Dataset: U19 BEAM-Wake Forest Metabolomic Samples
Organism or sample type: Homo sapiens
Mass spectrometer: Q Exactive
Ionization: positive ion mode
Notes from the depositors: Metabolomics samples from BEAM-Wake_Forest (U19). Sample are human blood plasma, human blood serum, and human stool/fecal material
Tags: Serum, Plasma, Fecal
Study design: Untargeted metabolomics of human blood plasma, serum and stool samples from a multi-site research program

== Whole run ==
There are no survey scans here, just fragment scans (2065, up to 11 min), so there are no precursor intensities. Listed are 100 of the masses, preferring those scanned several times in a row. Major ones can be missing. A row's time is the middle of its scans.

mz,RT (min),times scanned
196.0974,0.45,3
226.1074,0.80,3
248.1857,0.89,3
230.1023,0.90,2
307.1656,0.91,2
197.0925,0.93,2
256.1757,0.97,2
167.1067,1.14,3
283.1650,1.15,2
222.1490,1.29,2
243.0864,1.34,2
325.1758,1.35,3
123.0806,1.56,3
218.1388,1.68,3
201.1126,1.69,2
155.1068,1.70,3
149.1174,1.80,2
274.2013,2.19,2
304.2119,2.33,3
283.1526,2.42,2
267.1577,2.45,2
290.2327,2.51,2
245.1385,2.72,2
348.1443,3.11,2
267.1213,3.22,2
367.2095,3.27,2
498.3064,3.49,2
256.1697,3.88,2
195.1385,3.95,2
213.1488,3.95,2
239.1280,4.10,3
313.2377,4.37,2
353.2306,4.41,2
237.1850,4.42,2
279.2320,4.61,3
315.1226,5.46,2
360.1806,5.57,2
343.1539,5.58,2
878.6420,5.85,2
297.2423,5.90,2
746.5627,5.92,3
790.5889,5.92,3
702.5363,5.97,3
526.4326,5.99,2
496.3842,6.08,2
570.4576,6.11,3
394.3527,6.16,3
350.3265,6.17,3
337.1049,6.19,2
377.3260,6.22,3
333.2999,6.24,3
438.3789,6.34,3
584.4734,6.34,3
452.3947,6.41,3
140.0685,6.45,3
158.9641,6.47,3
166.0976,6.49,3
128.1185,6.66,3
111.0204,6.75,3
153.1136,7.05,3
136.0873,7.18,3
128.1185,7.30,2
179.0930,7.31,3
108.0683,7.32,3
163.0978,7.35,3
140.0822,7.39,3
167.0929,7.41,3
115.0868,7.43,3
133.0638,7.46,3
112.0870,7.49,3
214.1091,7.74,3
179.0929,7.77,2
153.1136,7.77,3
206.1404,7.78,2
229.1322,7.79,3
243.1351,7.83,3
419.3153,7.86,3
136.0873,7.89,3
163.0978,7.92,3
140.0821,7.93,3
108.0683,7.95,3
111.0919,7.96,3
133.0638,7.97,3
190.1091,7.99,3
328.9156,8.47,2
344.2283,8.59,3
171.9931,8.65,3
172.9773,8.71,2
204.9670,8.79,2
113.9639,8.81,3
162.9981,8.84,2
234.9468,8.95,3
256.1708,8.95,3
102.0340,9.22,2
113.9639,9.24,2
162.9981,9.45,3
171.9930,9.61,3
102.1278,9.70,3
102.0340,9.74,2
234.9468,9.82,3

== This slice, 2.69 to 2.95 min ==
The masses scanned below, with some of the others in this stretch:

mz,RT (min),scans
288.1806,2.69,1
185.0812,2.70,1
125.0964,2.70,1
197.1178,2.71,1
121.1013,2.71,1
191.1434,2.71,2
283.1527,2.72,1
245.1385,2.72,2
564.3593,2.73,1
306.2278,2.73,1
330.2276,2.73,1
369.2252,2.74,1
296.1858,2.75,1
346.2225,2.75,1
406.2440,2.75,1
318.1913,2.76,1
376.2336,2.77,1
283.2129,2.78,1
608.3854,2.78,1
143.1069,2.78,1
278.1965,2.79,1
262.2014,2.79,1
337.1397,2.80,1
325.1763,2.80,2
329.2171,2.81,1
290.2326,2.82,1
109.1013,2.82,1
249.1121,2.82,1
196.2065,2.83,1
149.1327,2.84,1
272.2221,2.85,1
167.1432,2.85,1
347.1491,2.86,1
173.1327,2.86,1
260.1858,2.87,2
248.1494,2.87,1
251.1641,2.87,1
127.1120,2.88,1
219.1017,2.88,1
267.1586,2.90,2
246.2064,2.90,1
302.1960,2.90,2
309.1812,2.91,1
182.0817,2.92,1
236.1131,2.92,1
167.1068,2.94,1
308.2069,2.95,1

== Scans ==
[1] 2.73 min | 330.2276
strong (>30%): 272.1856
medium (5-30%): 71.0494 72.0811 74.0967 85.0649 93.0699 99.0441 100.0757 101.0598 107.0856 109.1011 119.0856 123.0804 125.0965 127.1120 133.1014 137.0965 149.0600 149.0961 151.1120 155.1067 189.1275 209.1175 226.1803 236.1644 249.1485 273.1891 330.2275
Tentative composition C17H32NO5+. This scan alone may not settle the call.
Fragment ions:
71.0494 = C4H7O+
85.0649 = C5H9O+
93.0699 = C7H9+
99.0441 = C5H7O2+
101.0598 = C5H9O2+
107.0856 = C8H11+
109.1011 = C8H13+
119.0856 = C9H11+
123.0804 = C8H11O+
125.0965 = C8H13O+
127.1120 = C8H15O+
133.1014 = C10H13+
137.0965 = C9H13O+ (loss of C8H19NO4)
149.0600 = C9H9O2+
149.0961 = C10H13O+
151.1120 = C10H15O+ (loss of C7H17NO4)
155.1067 = C9H15O2+ (loss of C8H17NO3)
226.1803 = C13H24NO2+ (loss of C4H8O3)
236.1644 = C14H22NO2+
249.1485 = C15H21O3+
272.1856 = C14H26NO4+ (loss of C3H6O)
330.2275 = C17H32NO5+ precursor

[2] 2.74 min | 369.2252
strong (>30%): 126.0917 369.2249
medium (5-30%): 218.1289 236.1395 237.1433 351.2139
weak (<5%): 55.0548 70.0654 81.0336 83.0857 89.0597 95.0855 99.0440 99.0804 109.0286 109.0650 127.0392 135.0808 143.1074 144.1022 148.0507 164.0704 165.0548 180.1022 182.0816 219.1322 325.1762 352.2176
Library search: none. No confident formula. Losses from the precursor: H2O to 351.2139. Fragments with one fitting formula: 144.1022 C7H14NO2+, 135.0808 C9H11O+, 127.0392 C6H7O3+, 126.0917 C7H12NO+, 109.0650 C7H9O+, 109.0286 C6H5O2+, 99.0804 C6H11O+, 99.0440 C5H7O2+, 95.0855 C7H11+, 89.0597 C4H9O2+, 83.0857 C6H11+, 81.0336 C5H5O+, 70.0654 C4H8N+, 55.0548 C4H7+.

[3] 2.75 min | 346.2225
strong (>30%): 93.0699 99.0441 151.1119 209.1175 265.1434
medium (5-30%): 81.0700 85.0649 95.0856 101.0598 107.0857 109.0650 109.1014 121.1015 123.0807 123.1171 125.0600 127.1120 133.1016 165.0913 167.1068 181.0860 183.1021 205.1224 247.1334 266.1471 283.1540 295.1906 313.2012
Likely formula C17H28O6 ([M+NH4]+, ion C17H32NO6+).
Fragment ions:
81.0700 = C6H9+
85.0649 = C5H9O+
93.0699 = C7H9+
95.0856 = C7H11+
99.0441 = C5H7O2+
101.0598 = C5H9O2+
107.0857 = C8H11+
109.0650 = C7H9O+
109.1014 = C8H13+
121.1015 = C9H13+
123.0807 = C8H11O+
123.1171 = C9H15+
125.0600 = C7H9O2+
127.1120 = C8H15O+
133.1016 = C10H13+
151.1119 = C10H15O+ (loss of C7H17NO5)
165.0913 = C10H13O2+
167.1068 = C10H15O2+ (loss of C7H17NO4)
181.0860 = C10H13O3+
183.1021 = C10H15O3+ (loss of C7H17NO3)
247.1334 = C15H19O3+
265.1434 = C15H21O4+
283.1540 = C15H23O5+

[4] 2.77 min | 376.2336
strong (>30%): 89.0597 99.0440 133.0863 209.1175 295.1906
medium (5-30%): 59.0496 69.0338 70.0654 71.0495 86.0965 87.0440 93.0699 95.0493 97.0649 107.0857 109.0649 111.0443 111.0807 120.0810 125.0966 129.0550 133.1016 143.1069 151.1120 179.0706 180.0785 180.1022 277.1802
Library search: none. Ranked ion formulas (unconfirmed): C18H34NO7+ 0.66. Assuming C18H34NO7+: assigned product ions: 295.1906 C17H27O4+, 277.1802 C17H25O3+, 180.1022 C10H14NO2+, 179.0706 C10H11O3+, 151.1120 C10H15O+, 143.1069 C8H15O2+, 133.1016 C10H13+, 133.0863 C6H13O3+, 129.0550 C6H9O3+, 125.0966 C8H13O+, 111.0807 C7H11O+, 111.0443 C6H7O2+, 109.0649 C7H9O+, 107.0857 C8H11+, 99.0440 C5H7O2+, 97.0649 C6H9O+, 95.0493 C6H7O+, 93.0699 C7H9+, 89.0597 C4H9O2+, 87.0440 C4H7O2+, 71.0495 C4H7O+, 69.0338 C4H5O+, 59.0496 C3H7O+.

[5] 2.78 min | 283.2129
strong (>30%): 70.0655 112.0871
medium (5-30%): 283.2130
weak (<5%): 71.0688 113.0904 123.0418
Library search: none. Ranked ion formulas (unconfirmed): C14H27N4O2+ 0.68. The first would be C14H26N4O2 as [M+H]+. Assuming C14H27N4O2+: assigned product ions: 112.0871 C5H10N3+, 70.0655 C4H8N+.

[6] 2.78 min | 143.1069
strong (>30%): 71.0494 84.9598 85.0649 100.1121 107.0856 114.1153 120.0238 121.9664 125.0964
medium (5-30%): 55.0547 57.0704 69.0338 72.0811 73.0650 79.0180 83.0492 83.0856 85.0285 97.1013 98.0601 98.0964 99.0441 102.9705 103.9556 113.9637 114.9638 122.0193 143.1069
Likely formula C8H14O2 ([M+H]+, ion C8H15O2+).
Fragment ions:
55.0547 = C4H7+ (loss of C4H8O2)
57.0704 = C4H9+ (loss of C4H6O2)
69.0338 = C4H5O+ (loss of C4H10O)
71.0494 = C4H7O+ (loss of C4H8O)
73.0650 = C4H9O+ (loss of C4H6O)
83.0492 = C5H7O+ (loss of C3H8O)
83.0856 = C6H11+ (loss of C2H4O2)
85.0285 = C4H5O2+ (loss of C4H10)
85.0649 = C5H9O+ (loss of C3H6O)
97.1013 = C7H13+ (loss of CH2O2)
99.0441 = C5H7O2+ (loss of C3H8)
107.0856 = C8H11+ (loss of 2 H2O)
125.0964 = C8H13O+ (loss of H2O)
143.1069 = C8H15O2+ precursor

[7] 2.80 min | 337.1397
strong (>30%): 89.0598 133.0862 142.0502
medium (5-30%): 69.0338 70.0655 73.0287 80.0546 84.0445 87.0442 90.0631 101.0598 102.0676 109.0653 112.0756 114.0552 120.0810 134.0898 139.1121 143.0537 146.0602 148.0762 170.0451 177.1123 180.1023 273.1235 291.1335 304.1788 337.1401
Tentative composition C16H21N2O6+. This ion alone may not settle the call.
Fragment ions:
69.0338 = C4H5O+
70.0655 = C4H8N+
73.0287 = C3H5O2+
84.0445 = C4H6NO+
87.0442 = C4H7O2+
89.0598 = C4H9O2+
101.0598 = C5H9O2+
109.0653 = C7H9O+
112.0756 = C6H10NO+
114.0552 = C5H8NO2+
120.0810 = C8H10N+
133.0862 = C6H13O3+
139.1121 = C9H15O+ (loss of C7H6N2O5)
142.0502 = C6H8NO3+ (loss of C10H13NO3)
146.0602 = C9H8NO+ (loss of C7H13NO5)
148.0762 = C9H10NO+ (loss of C7H11NO5)
170.0451 = C7H8NO4+ (loss of C9H13NO2)
177.1123 = C8H17O4+ (loss of C8H4N2O2)
180.1023 = C10H14NO2+ (loss of C6H7NO4)
273.1235 = C15H17N2O3+ (loss of CH2O2 + H2O)
291.1335 = C15H19N2O4+ (loss of CH2O2)
337.1401 = C16H21N2O6+ precursor

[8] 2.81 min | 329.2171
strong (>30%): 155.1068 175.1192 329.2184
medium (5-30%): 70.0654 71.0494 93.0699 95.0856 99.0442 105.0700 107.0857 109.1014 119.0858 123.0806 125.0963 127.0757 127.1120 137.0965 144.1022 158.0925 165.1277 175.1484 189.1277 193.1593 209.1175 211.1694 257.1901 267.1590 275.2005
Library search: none. No confident formula. Fragments with one fitting formula: 158.0925 C6H12N3O2+, 144.1022 C7H14NO2+, 127.1120 C8H15O+, 127.0757 C7H11O2+, 125.0963 C8H13O+, 123.0806 C8H11O+, 119.0858 C9H11+, 109.1014 C8H13+, 107.0857 C8H11+, 105.0700 C8H9+, 99.0442 C5H7O2+, 95.0856 C7H11+, 93.0699 C7H9+, 71.0494 C4H7O+, 70.0654 C4H8N+. Often a marker: 70.0654 (proline immonium); isomers are possible.

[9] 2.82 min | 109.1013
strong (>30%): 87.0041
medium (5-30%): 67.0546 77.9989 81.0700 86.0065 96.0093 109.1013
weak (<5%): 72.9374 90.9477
Composition C8H13+; not identified further. This scan alone may not settle the call. Some main peaks are unassigned, so the spectrum may be mixed.

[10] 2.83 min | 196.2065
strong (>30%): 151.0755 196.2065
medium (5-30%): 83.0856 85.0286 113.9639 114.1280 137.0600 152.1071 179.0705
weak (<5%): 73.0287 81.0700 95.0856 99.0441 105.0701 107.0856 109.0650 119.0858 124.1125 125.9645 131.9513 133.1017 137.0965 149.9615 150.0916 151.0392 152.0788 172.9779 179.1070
Tentative composition C13H26N+.

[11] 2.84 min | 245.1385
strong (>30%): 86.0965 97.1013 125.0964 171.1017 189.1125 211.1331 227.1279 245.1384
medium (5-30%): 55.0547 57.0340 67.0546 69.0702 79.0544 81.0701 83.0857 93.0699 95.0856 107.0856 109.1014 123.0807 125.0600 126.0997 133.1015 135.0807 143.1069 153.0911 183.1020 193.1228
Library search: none. No confident formula. Losses from the precursor: H2O to 227.1279, C6H10O5 to 83.0857. Fragments with one fitting formula: 171.1017 C9H15O3+, 143.1069 C8H15O2+, 125.0964 C8H13O+, 125.0600 C7H9O2+, 123.0807 C8H11O+, 109.1014 C8H13+, 107.0856 C8H11+, 97.1013 C7H13+, 95.0856 C7H11+, 93.0699 C7H9+, 86.0965 C5H12N+, 83.0857 C6H11+, 81.0701 C6H9+, 79.0544 C6H7+, 69.0702 C5H9+, 67.0546 C5H7+, 57.0340 C3H5O+, 55.0547 C4H7+. Often a marker: 86.0965 (leucine or isoleucine immonium); isomers are possible.

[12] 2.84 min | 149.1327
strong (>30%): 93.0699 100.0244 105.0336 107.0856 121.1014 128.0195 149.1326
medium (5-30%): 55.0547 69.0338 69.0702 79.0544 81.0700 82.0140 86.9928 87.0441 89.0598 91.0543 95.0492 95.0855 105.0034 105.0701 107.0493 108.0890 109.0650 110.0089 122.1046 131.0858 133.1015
Composition C11H17+; not identified further.
Fragment ions:
55.0547 = C4H7+ (loss of C7H10)
69.0702 = C5H9+ (loss of C6H8)
79.0544 = C6H7+ (loss of C5H10)
81.0700 = C6H9+ (loss of C5H8)
91.0543 = C7H7+ (loss of C4H10)
93.0699 = C7H9+ (loss of C4H8)
95.0855 = C7H11+ (loss of C4H6)
105.0701 = C8H9+ (loss of C3H8)
107.0856 = C8H11+ (loss of C3H6)
121.1014 = C9H13+ (loss of C2H4)
133.1015 = C10H13+ (loss of CH4)
149.1326 = C11H17+ precursor

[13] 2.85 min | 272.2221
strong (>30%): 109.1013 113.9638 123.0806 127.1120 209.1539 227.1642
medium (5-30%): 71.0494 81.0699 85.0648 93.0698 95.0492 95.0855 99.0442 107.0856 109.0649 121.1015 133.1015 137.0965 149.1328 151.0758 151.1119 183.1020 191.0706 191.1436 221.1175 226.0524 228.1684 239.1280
Likely formula C15H26O3 ([M+NH4]+, ion C15H30NO3+).
Fragment ions:
71.0494 = C4H7O+
81.0699 = C6H9+ (loss of C9H21NO3)
85.0648 = C5H9O+ (loss of C10H21NO2)
93.0698 = C7H9+
95.0492 = C6H7O+
95.0855 = C7H11+ (loss of C8H19NO3)
99.0442 = C5H7O2+ (loss of C10H23NO)
107.0856 = C8H11+
109.0649 = C7H9O+
109.1013 = C8H13+ (loss of C7H17NO3)
121.1015 = C9H13+
123.0806 = C8H11O+
127.1120 = C8H15O+ (loss of C7H15NO2)
133.1015 = C10H13+
137.0965 = C9H13O+
149.1328 = C11H17+
191.1436 = C13H19O+
209.1539 = C13H21O2+
227.1642 = C13H23O3+ (loss of C2H7N)

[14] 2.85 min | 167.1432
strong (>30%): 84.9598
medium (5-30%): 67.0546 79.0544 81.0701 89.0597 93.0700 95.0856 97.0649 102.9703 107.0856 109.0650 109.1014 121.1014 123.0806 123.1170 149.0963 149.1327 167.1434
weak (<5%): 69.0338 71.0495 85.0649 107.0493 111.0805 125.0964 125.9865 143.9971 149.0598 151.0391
Likely formula C11H18O ([M+H]+, ion C11H19O+).

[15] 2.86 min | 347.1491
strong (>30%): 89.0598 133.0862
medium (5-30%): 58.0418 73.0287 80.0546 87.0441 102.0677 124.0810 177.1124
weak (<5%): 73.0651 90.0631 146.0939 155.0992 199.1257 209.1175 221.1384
Likely formula C19H22O6 ([M+H]+, ion C19H23O6+). This scan alone may not settle the call.
Fragment ions:
73.0287 = C3H5O2+
87.0441 = C4H7O2+
89.0598 = C4H9O2+
133.0862 = C6H13O3+
177.1124 = C8H17O4+ (loss of C11H6O2)

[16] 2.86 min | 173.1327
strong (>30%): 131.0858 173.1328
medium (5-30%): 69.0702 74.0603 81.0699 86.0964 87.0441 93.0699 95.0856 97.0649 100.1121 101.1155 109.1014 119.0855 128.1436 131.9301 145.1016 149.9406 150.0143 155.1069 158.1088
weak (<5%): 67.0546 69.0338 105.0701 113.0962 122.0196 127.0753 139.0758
Composition C13H17+; not identified further.
Candidates, with the chance of each:
4,6,7-trimethyl-1,2,3,4-tetrahydronaphthalen-1-ol, Cc1cc2c(cc1C)C(O)CCC2C as [M+H-H2O]+ 0.08
1,1,6-Trimethyl-1,2-dihydronaphthalene, Cc1ccc2c(c1)C=CCC2(C)C as [M+H]+ 0.03
something else 0.89
Fragment ions:
67.0546 = C5H7+ (loss of C8H10)
69.0702 = C5H9+ (loss of C8H8)
81.0699 = C6H9+ (loss of C7H8)
93.0699 = C7H9+ (loss of C6H8)
95.0856 = C7H11+ (loss of C6H6)
105.0701 = C8H9+ (loss of C5H8)
109.1014 = C8H13+ (loss of C5H4)
119.0855 = C9H11+ (loss of C4H6)
131.0858 = C10H11+ (loss of C3H6)
145.1016 = C11H13+ (loss of C2H4)
158.1088 = C12H14+•
173.1328 = C13H17+ precursor

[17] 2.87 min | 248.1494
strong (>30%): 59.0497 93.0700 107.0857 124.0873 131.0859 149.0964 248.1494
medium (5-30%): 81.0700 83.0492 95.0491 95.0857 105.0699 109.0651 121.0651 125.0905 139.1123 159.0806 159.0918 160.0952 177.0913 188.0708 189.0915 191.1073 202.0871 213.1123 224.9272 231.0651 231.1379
Likely formula C11H18O5 ([M+NH4]+, ion C11H22NO5+). This scan alone may not settle the call.
Fragment ions:
59.0497 = C3H7O+ (loss of C8H15NO4)
81.0700 = C6H9+ (loss of C5H13NO5)
83.0492 = C5H7O+ (loss of C6H15NO4)
93.0700 = C7H9+
95.0491 = C6H7O+
95.0857 = C7H11+ (loss of C4H11NO5)
105.0699 = C8H9+
107.0857 = C8H11+
109.0651 = C7H9O+
121.0651 = C8H9O+
131.0859 = C10H11+
139.1123 = C9H15O+ (loss of C2H7NO4)
149.0964 = C10H13O+
159.0806 = C11H11O+
177.0913 = C11H13O2+
213.1123 = C11H17O4+ (loss of H2O + NH3)
248.1494 = C11H22NO5+ precursor

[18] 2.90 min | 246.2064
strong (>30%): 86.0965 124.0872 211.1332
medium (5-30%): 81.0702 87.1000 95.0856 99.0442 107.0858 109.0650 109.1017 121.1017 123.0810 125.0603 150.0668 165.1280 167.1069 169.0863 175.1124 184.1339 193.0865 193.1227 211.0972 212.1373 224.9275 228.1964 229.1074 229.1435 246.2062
Tentative composition C13H28NO3+. This spectrum alone may not be enough to confirm it.

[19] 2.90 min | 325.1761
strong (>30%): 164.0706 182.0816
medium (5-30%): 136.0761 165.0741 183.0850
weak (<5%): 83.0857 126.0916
Tentative composition C16H25N2O5+. This ion alone may not settle the call.
Fragment ions:
126.0916 = C7H12NO+ (loss of C9H13NO4)
136.0761 = C8H10NO+ (loss of C8H15NO4)
164.0706 = C9H10NO2+ (loss of C7H15NO3)
182.0816 = C9H12NO3+ (loss of C7H13NO2)

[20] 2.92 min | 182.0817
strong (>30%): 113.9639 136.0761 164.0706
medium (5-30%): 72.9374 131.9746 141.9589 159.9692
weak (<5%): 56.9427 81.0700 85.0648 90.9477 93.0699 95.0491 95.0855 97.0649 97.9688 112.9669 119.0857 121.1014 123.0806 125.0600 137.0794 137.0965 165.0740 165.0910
Likely formula C9H11NO3 ([M+H]+, ion C9H12NO3+). Some main peaks are unassigned, so the spectrum may be mixed.

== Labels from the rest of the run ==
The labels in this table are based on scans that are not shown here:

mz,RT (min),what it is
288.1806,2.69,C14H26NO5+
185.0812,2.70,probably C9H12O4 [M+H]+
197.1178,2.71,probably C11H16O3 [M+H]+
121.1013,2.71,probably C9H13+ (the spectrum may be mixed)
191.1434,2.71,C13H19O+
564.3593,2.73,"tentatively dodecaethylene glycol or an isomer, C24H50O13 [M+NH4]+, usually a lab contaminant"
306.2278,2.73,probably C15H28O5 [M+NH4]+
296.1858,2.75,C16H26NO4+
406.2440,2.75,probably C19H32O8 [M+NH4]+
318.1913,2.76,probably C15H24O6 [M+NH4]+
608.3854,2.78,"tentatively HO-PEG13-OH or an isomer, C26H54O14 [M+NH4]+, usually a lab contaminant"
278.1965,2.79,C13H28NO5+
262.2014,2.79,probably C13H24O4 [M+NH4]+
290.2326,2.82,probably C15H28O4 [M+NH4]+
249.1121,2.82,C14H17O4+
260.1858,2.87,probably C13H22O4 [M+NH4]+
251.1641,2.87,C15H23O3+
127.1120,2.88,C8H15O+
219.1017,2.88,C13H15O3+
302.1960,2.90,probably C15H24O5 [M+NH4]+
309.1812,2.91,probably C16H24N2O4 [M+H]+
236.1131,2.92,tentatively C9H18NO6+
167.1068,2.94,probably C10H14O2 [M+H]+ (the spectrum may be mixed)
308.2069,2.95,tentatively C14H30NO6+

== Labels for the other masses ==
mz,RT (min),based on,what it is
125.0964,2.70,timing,probably [M+H-H2O]+ of the molecule that gives 143.1069 (C8H14O2)
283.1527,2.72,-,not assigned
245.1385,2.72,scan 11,not assigned
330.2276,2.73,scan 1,tentatively C17H32NO5+
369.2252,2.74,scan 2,not assigned
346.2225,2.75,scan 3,probably C17H28O6 [M+NH4]+
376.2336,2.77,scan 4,not assigned
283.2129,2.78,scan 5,not assigned
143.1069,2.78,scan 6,probably C8H14O2 [M+H]+
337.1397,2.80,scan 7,tentatively C16H21N2O6+
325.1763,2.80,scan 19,tentatively C16H25N2O5+
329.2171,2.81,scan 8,not assigned
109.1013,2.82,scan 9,probably C8H13+ (the spectrum may be mixed)
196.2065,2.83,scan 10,tentatively C13H26N+
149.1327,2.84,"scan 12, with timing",probably [M+H-H2O]+ of the molecule that gives 167.1432 (C11H18O)
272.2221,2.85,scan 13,probably C15H26O3 [M+NH4]+
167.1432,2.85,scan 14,probably C11H18O [M+H]+
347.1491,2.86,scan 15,probably C19H22O6 [M+H]+
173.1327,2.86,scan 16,C13H17+
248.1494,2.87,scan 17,probably C11H18O5 [M+NH4]+
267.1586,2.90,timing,probably [M+H-H2O]+ of the molecule that gives 302.1960 (C15H24O5)
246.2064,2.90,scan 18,tentatively C13H28NO3+
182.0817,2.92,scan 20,probably C9H11NO3 [M+H]+ (the spectrum may be mixed)

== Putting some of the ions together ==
- At 2.78 min, 2 masses probably come from one molecule, C8H14O2: 143.1069 [M+H]+ and 125.0964 [M+H-H2O]+.
- At 2.85 min, 2 masses probably come from one molecule, C11H18O: 167.1432 [M+H]+ and 149.1327 [M+H-H2O]+.
- At 2.90 min, 2 masses probably come from one molecule, C15H24O5: 302.1960 [M+NH4]+ and 267.1586 [M+H-H2O]+.